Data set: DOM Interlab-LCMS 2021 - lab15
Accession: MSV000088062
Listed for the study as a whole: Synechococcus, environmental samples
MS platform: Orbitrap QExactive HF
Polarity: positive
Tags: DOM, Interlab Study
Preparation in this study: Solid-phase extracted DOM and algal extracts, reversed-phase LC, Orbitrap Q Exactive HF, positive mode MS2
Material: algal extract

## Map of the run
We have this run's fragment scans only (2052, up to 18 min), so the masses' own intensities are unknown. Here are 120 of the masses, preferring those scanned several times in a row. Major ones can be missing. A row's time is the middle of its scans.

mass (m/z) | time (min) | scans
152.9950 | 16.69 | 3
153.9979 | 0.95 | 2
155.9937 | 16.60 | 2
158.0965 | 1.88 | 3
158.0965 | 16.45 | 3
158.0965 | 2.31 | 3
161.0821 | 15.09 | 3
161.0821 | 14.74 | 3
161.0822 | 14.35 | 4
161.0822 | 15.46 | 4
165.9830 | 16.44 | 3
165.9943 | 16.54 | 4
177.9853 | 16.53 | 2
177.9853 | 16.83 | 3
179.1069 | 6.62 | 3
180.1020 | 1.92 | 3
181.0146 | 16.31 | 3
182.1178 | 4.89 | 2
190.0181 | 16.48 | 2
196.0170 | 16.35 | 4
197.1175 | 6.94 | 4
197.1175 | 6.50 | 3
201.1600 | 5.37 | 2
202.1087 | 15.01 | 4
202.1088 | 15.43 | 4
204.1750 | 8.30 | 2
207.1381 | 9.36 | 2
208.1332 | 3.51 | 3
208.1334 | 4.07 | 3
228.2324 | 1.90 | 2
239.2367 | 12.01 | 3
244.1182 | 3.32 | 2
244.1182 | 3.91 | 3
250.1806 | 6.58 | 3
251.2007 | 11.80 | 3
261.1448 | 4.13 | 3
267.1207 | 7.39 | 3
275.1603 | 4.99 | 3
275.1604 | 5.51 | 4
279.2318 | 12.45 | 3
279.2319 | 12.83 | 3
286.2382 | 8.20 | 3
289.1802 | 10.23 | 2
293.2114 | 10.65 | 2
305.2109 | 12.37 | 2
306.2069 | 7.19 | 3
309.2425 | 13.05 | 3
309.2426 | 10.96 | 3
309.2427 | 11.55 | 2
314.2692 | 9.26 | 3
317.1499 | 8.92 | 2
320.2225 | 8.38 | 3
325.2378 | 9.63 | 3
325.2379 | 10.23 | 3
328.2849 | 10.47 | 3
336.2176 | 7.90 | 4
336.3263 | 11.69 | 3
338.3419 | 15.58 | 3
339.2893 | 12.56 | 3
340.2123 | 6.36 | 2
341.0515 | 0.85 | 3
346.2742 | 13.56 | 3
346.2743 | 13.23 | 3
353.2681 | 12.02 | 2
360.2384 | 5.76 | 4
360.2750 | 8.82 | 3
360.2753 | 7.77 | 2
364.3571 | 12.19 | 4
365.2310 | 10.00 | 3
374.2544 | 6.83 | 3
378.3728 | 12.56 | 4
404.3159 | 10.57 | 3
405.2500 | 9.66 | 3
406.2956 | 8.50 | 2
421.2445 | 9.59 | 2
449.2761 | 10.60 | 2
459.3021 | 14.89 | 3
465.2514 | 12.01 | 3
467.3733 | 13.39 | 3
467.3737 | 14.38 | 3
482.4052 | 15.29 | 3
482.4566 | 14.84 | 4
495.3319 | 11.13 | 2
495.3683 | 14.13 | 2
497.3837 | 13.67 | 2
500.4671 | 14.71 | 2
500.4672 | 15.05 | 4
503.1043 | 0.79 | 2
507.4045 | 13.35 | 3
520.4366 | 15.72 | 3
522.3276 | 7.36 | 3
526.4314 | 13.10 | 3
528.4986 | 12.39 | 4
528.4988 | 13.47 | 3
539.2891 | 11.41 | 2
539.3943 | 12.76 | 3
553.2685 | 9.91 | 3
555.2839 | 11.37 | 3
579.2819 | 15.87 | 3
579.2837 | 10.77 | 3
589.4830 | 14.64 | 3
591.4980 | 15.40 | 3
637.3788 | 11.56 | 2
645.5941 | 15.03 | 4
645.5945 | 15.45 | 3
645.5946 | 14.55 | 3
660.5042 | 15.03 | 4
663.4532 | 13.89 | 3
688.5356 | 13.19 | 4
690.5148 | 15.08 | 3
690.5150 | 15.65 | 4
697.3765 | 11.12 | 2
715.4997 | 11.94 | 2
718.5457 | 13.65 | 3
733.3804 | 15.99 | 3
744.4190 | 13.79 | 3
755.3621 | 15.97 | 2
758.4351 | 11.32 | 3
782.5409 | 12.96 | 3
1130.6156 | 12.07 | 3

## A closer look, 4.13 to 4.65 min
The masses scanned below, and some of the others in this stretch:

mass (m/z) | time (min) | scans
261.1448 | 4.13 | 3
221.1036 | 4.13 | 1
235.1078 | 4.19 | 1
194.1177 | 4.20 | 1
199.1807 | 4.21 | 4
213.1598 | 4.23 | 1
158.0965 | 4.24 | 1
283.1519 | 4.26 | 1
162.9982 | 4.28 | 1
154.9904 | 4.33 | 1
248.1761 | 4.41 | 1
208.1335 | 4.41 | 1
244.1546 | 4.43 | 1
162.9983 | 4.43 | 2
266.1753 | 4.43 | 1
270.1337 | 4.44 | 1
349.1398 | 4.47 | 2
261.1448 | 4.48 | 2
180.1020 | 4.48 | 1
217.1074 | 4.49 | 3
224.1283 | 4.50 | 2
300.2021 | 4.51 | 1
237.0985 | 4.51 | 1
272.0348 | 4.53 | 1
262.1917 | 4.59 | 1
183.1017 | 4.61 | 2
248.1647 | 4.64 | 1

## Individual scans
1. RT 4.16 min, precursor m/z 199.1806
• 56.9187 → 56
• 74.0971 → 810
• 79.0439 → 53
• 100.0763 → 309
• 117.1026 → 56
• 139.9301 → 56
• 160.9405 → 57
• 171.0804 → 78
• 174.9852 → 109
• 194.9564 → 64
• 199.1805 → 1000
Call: C11H23N2O+; most likely C11H22N2O as [M+H]+. No structure assigned. Estimated probability 0.90. Class: Organic carbonic acids and derivatives.
Assigned peaks:
- m/z 74.0971 C4H12N+ loss of C7H11NO
- m/z 100.0763 C5H10NO+ loss of C6H13N
- m/z 117.1026 C5H13N2O+ loss of C6H10
- m/z 199.1805 C11H23N2O+ (precursor)
Candidates for C11H22N2O [M+H]+, with the chance of each:
- 3-cyclohexyl-1,1-diethylurea, CCN(CC)C(=O)NC1CCCCC1, p=0.23
- 3-(cyclopentylmethyl)-1,1-diethylurea, CCN(CC)C(=O)NCC1CCCC1, p=0.06
- something else, p=0.71

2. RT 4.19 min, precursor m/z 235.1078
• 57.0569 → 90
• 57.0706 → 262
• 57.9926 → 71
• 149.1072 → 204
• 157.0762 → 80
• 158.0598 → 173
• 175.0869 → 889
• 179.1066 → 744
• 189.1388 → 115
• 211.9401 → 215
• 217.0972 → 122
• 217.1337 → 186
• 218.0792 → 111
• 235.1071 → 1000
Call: The ion is C12H15N2O3+. Estimated probability 1.00.
Assigned peaks:
- m/z 57.0706 C4H9+ loss of C8H6N2O3
- m/z 57.9926 CNO2+ loss of C11H15NO
- m/z 149.1072 C9H13N2+ loss of C3H2O3
- m/z 157.0762 C10H9N2+ loss of C2H6O3
- m/z 158.0598 C10H8NO+ loss of C2H7NO2
- m/z 175.0869 C10H11N2O+ loss of C2H4O2
- m/z 179.1066 C11H15O2+ loss of CN2O
- m/z 217.0972 C12H13N2O2+ loss of H2O
- m/z 235.1071 C12H15N2O3+ (precursor)

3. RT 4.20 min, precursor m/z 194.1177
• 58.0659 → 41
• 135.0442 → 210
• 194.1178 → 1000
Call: C11H16NO2+; most likely C11H15NO2 as [M+H]+. No structure assigned. Estimated probability 0.93.
Assigned peaks:
- m/z 58.0659 C3H8N+ loss of C8H8O2
- m/z 135.0442 C8H7O2+ loss of C3H9N
- m/z 194.1178 C11H16NO2+ (precursor)
Candidates for C11H15NO2 [M+H]+, with the chance of each:
- 3-[[ethyl(methyl)amino]methyl]benzoic acid, CCN(C)Cc1cccc(C(=O)O)c1, p=0.05
- 1,3-Benzodioxolylbutanamine, CCC(N)Cc1ccc2c(c1)OCO2, p=0.05
- CNC(C)Cc1cccc(C(=O)O)c1 (in silico), p=0.04
- something else, p=0.86

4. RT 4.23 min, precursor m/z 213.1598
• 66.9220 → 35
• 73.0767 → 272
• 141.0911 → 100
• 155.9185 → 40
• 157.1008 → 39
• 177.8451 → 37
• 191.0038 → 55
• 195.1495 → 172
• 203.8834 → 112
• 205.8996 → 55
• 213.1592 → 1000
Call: The ion is C11H21N2O2+. Estimated probability 0.90.
Assigned peaks:
- m/z 73.0767 C3H9N2+ loss of C8H12O2
- m/z 141.0911 C8H13O2+ loss of C3H8N2
- m/z 195.1495 C11H19N2O+ loss of H2O
- m/z 213.1592 C11H21N2O2+ (precursor)

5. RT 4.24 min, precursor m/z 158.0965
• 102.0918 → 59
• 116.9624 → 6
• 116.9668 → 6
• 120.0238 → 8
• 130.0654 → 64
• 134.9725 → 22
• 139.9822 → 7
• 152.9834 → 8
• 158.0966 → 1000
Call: Ion formula probably C11H12N+.

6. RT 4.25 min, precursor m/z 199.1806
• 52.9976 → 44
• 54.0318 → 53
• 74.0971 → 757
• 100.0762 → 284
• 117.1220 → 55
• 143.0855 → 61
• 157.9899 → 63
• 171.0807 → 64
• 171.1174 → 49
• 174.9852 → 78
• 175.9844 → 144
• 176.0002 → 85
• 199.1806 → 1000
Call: C11H23N2O+; most likely C11H22N2O as [M+H]+. No structure assigned. This scan alone may not settle the call. Estimated probability 0.78.
Assigned peaks:
- m/z 74.0971 C4H12N+ loss of C7H11NO
- m/z 100.0762 C5H10NO+ loss of C6H13N
- m/z 199.1806 C11H23N2O+ (precursor)
Candidates for C11H22N2O [M+H]+, with the chance of each:
- 3-cyclohexyl-1,1-diethylurea, CCN(CC)C(=O)NC1CCCCC1, p=0.12
- something else, p=0.88

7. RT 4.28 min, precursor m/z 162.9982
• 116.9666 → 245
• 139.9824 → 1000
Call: Likely inorganic or metal-containing ion. Estimated probability 0.80.

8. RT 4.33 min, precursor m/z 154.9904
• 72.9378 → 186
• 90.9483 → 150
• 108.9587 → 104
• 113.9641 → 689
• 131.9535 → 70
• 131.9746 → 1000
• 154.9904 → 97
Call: Likely inorganic or metal-containing ion. Estimated probability 0.80.

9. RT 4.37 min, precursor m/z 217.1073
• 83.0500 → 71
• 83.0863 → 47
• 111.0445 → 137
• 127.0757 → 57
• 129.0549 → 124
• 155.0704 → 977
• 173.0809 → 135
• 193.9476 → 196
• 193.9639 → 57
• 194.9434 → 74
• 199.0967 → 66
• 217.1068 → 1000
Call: C10H17O5+; most likely C10H16O5 as [M+H]+. No structure assigned. Estimated probability 0.85.
Assigned peaks:
- m/z 83.0500 C5H7O+ loss of C5H10O4
- m/z 83.0863 C6H11+ loss of C4H6O5
- m/z 111.0445 C6H7O2+ loss of C4H10O3
- m/z 127.0757 C7H11O2+ loss of C3H6O3
- m/z 129.0549 C6H9O3+ loss of C4H8O2
- m/z 155.0704 C8H11O3+ loss of C2H6O2
- m/z 173.0809 C8H13O4+ loss of C2H4O
- m/z 199.0967 C10H15O4+ loss of H2O
- m/z 217.1068 C10H17O5+ (precursor)

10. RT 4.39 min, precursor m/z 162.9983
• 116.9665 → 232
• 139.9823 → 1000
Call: Likely inorganic or metal-containing ion. Estimated probability 0.80.

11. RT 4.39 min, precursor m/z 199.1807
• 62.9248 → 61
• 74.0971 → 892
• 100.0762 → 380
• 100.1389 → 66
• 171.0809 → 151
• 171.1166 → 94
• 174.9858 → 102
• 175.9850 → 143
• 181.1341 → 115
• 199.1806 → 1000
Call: C11H23N2O+; most likely C11H22N2O as [M+H]+. No structure assigned. Estimated probability 0.81.
Assigned peaks:
- m/z 74.0971 C4H12N+ loss of C7H11NO
- m/z 100.0762 C5H10NO+ loss of C6H13N
- m/z 199.1806 C11H23N2O+ (precursor)
Candidates for C11H22N2O [M+H]+, with the chance of each:
- 3-cyclohexyl-1,1-diethylurea, CCN(CC)C(=O)NC1CCCCC1, p=0.10
- something else, p=0.90

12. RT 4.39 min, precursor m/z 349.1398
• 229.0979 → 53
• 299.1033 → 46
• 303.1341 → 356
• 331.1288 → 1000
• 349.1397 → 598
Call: C17H21N2O6+; most likely C17H20N2O6 as [M+H]+. No structure assigned. Estimated probability 0.91.
Assigned peaks:
- m/z 229.0979 C13H13N2O2+ loss of C4H8O4
- m/z 299.1033 C16H15N2O4+
- m/z 303.1341 C16H19N2O4+ loss of CH2O2
- m/z 331.1288 C17H19N2O5+ loss of H2O
- m/z 349.1397 C17H21N2O6+ (precursor)

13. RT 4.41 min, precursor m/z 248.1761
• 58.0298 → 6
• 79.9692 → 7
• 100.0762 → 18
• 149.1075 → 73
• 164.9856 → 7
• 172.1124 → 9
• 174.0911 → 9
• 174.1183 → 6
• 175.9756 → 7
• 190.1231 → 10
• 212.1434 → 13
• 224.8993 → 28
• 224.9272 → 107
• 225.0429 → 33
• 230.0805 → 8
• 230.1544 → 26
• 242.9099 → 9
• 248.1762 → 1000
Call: Low-mass fragments fit 172.1124 C12H14N+, 149.1075 C9H13N2+, 100.0762 C5H10NO+.

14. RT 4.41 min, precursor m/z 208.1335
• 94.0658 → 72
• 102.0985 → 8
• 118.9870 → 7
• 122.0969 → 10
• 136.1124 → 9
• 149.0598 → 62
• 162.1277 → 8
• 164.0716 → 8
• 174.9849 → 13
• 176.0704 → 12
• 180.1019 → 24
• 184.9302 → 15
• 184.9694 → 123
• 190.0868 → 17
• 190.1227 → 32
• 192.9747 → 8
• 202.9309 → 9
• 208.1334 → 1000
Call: Ion formula probably C12H18NO2+. This spectrum alone may not be enough to confirm it. Estimated probability 0.84.
Assigned peaks:
- m/z 94.0658 C6H8N+ loss of C6H10O2
- m/z 122.0969 C8H12N+ loss of C4H6O2
- m/z 136.1124 C9H14N+ loss of C3H4O2
- m/z 149.0598 C9H9O2+ loss of C3H9N
- m/z 162.1277 C11H16N+ loss of CH2O2
- m/z 164.0716 C9H10NO2+ loss of C3H8
- m/z 180.1019 C10H14NO2+ loss of C2H4
- m/z 190.1227 C12H16NO+ loss of H2O
- m/z 208.1334 C12H18NO2+ (precursor)

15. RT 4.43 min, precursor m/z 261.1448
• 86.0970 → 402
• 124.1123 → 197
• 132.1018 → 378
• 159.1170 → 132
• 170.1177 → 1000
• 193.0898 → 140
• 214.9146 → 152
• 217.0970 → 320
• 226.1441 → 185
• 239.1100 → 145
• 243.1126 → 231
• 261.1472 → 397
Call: Tentatively CC(C)CC(NC(CCC(N)=O)C(=O)O)C(=O)O or a related isomer (C11H20N2O5, [M+H]+). Estimated probability 0.63. Class: Carboxylic acids and derivatives.
Assigned peaks:
- m/z 86.0970 C5H12N+ loss of C6H9NO5
- m/z 124.1123 C8H14N+ loss of C3H7NO5
- m/z 132.1018 C6H14NO2+ loss of C5H7NO3
- m/z 170.1177 C9H16NO2+ loss of C2H5NO3
- m/z 261.1472 C11H21N2O5+ (precursor)
Candidates for C11H20N2O5 [M+H]+, with the chance of each:
- CC(C)CC(NC(CCC(N)=O)C(=O)O)C(=O)O, p=0.35
- CCC(C)C(NC(CCC(N)=O)C(=O)O)C(=O)O (in silico), p=0.05
- gamma-Glutamylleucine, CC(C)CC(NC(=O)CCC(N)C(=O)O)C(=O)O, p=0.03
- something else, p=0.57

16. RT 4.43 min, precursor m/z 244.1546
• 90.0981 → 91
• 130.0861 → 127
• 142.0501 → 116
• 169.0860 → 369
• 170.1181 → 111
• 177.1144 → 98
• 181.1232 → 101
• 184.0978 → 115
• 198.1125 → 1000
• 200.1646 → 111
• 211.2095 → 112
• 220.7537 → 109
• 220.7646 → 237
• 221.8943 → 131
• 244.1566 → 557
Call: Ion formula probably C12H22NO4+. Estimated probability 0.77.
Assigned peaks:
- m/z 130.0861 C6H12NO2+ loss of C6H10O2
- m/z 142.0501 C6H8NO3+ loss of C6H14O
- m/z 169.0860 C9H13O3+ loss of C3H9NO
- m/z 170.1181 C9H16NO2+ loss of C3H6O2
- m/z 181.1232 C11H17O2+ loss of CH5NO2
- m/z 184.0978 C9H14NO3+ loss of C3H8O
- m/z 198.1125 C10H16NO3+ loss of C2H6O
- m/z 200.1646 C11H22NO2+ loss of CO2
- m/z 244.1566 C12H22NO4+ (precursor)

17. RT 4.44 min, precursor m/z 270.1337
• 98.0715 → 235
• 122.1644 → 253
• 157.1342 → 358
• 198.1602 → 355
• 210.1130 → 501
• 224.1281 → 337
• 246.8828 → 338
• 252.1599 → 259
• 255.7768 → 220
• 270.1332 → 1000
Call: Ion formula probably C13H20NO5+.

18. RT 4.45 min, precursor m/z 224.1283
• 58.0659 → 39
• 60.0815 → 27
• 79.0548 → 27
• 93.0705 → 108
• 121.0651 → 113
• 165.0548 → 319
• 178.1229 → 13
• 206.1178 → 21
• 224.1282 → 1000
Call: The ion is C12H18NO3+. Estimated probability 1.00.
Assigned peaks:
- m/z 58.0659 C3H8N+ loss of C9H10O3
- m/z 60.0815 C3H10N+ loss of C9H8O3
- m/z 79.0548 C6H7+ loss of C6H11NO3
- m/z 93.0705 C7H9+ loss of C5H9NO3
- m/z 121.0651 C8H9O+ loss of C4H9NO2
- m/z 165.0548 C9H9O3+ loss of C3H9N
- m/z 178.1229 C11H16NO+ loss of CH2O2
- m/z 206.1178 C12H16NO2+ loss of H2O
- m/z 224.1282 C12H18NO3+ (precursor)

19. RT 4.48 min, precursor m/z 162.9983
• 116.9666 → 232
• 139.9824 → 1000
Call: Likely inorganic or metal-containing ion. Estimated probability 0.80.

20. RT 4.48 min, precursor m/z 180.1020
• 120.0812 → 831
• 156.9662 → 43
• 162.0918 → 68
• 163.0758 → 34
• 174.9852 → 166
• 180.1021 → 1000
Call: The ion is C10H14NO2+. Estimated probability 1.00.
Assigned peaks:
- m/z 120.0812 C8H10N+ loss of C2H4O2
- m/z 162.0918 C10H12NO+ loss of H2O
- m/z 163.0758 C10H11O2+ loss of NH3
- m/z 180.1021 C10H14NO2+ (precursor)

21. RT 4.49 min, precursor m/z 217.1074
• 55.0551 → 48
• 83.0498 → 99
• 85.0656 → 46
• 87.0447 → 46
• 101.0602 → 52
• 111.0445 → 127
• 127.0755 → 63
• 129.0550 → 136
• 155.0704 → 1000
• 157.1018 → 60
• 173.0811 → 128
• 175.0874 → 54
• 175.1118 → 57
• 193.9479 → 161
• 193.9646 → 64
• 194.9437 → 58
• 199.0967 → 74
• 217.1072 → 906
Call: C10H17O5+; most likely C10H16O5 as [M+H]+. No structure assigned. Estimated probability 0.84.
Assigned peaks:
- m/z 55.0551 C4H7+ loss of C6H10O5
- m/z 83.0498 C5H7O+ loss of C5H10O4
- m/z 85.0656 C5H9O+ loss of C5H8O4
- m/z 87.0447 C4H7O2+ loss of C6H10O3
- m/z 101.0602 C5H9O2+ loss of C5H8O3
- m/z 111.0445 C6H7O2+ loss of C4H10O3
- m/z 127.0755 C7H11O2+ loss of C3H6O3
- m/z 129.0550 C6H9O3+ loss of C4H8O2
- m/z 155.0704 C8H11O3+ loss of C2H6O2
- m/z 173.0811 C8H13O4+ loss of C2H4O
- m/z 199.0967 C10H15O4+ loss of H2O
- m/z 217.1072 C10H17O5+ (precursor)

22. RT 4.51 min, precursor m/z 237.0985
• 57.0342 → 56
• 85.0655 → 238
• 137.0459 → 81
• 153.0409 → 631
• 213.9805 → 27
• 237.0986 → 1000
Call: C10H13N4O3+; most likely C10H12N4O3 as [M+H]+. No structure assigned. Estimated probability 0.74. Class: Imidazopyrimidines.
Assigned peaks:
- m/z 57.0342 C3H5O+ loss of C7H8N4O2
- m/z 85.0655 C5H9O+ loss of C5H4N4O2
- m/z 137.0459 C5H5N4O+ loss of C5H8O2
- m/z 153.0409 C5H5N4O2+ loss of C5H8O
- m/z 237.0986 C10H13N4O3+ (precursor)

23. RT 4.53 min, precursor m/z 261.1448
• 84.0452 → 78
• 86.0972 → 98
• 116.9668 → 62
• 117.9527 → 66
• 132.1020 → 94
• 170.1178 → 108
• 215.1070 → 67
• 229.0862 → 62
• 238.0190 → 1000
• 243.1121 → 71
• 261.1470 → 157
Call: The ion is C11H21N2O5+. This scan alone may not settle the call.

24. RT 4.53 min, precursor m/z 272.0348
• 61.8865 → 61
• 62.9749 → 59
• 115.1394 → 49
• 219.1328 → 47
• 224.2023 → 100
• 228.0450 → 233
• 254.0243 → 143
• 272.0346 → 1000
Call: Mass differences fit H2O to 254.0243, CO2 to 228.0450.

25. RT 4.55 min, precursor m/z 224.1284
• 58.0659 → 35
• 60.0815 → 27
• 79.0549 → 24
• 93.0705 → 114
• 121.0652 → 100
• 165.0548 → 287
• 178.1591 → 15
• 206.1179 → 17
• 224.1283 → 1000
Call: The ion is C12H18NO3+. Estimated probability 1.00.
Assigned peaks:
- m/z 58.0659 C3H8N+ loss of C9H10O3
- m/z 60.0815 C3H10N+ loss of C9H8O3
- m/z 79.0549 C6H7+ loss of C6H11NO3
- m/z 93.0705 C7H9+ loss of C5H9NO3
- m/z 121.0652 C8H9O+ loss of C4H9NO2
- m/z 165.0548 C9H9O3+ loss of C3H9N
- m/z 206.1179 C12H16NO2+ loss of H2O
- m/z 224.1283 C12H18NO3+ (precursor)

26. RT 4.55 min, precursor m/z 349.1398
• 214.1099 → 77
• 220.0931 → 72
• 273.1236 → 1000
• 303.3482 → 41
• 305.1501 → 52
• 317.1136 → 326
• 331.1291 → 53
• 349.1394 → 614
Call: C17H21N2O6+; most likely C17H20N2O6 as [M+H]+. No structure assigned. Estimated probability 0.86.
Assigned peaks:
- m/z 273.1236 C15H17N2O3+ loss of C2H4O3
- m/z 305.1501 C16H21N2O4+ loss of CO2
- m/z 317.1136 C16H17N2O5+ loss of CH4O
- m/z 331.1291 C17H19N2O5+ loss of H2O
- m/z 349.1394 C17H21N2O6+ (precursor)

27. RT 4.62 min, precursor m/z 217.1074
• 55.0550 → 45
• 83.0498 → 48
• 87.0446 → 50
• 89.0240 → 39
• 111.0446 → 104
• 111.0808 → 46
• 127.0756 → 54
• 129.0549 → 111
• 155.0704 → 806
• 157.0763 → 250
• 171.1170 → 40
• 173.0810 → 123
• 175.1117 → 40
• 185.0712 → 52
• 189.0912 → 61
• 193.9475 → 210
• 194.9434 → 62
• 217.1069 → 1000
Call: C10H17O5+; most likely C10H16O5 as [M+H]+. No structure assigned. Estimated probability 0.81.
Assigned peaks:
- m/z 55.0550 C4H7+ loss of C6H10O5
- m/z 83.0498 C5H7O+ loss of C5H10O4
- m/z 87.0446 C4H7O2+ loss of C6H10O3
- m/z 89.0240 C3H5O3+ loss of C7H12O2
- m/z 111.0446 C6H7O2+ loss of C4H10O3
- m/z 111.0808 C7H11O+ loss of C3H6O4
- m/z 127.0756 C7H11O2+ loss of C3H6O3
- m/z 129.0549 C6H9O3+ loss of C4H8O2
- m/z 155.0704 C8H11O3+ loss of C2H6O2
- m/z 173.0810 C8H13O4+ loss of C2H4O
- m/z 217.1069 C10H17O5+ (precursor)

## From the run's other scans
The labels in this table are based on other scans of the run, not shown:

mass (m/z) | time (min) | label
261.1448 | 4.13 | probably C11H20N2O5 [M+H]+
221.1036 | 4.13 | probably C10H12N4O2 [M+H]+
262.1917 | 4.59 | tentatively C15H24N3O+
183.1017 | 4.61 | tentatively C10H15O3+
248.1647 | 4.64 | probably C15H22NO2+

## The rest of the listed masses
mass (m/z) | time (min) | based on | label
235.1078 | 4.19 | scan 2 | C12H15N2O3+
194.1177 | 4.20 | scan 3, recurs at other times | probably C11H15NO2 [M+H]+ (perhaps background, or a peak's tail)
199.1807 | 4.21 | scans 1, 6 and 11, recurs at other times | probably C11H22N2O [M+H]+ (perhaps background, or a peak's tail)
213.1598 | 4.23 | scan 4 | C11H21N2O2+
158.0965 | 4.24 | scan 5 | tentatively C11H12N+
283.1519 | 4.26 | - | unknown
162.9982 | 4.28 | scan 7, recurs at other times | probably an inorganic or metal-containing ion (perhaps background, or a peak's tail)
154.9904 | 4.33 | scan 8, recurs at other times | probably an inorganic or metal-containing ion (perhaps background, or a peak's tail)
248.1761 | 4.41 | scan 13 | unknown
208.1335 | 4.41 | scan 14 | tentatively C12H18NO2+
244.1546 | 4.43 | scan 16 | tentatively C12H22NO4+
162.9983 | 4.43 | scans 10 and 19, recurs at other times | probably an inorganic or metal-containing ion (perhaps background, or a peak's tail)
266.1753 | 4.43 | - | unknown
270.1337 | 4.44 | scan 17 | tentatively C13H20NO5+
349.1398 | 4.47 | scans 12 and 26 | probably C17H20N2O6 [M+H]+
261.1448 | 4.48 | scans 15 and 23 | tentatively CC(C)CC(NC(CCC(N)=O)C(=O)O)C(=O)O or an isomer, C11H20N2O5 [M+H]+
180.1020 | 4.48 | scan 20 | C10H14NO2+
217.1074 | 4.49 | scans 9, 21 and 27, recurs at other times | probably C10H16O5 [M+H]+ (perhaps background, or a peak's tail)
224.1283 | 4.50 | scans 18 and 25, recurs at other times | C12H18NO3+ (perhaps background, or a peak's tail)
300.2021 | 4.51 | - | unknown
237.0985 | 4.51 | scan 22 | probably C10H12N4O3 [M+H]+
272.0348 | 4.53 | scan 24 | unknown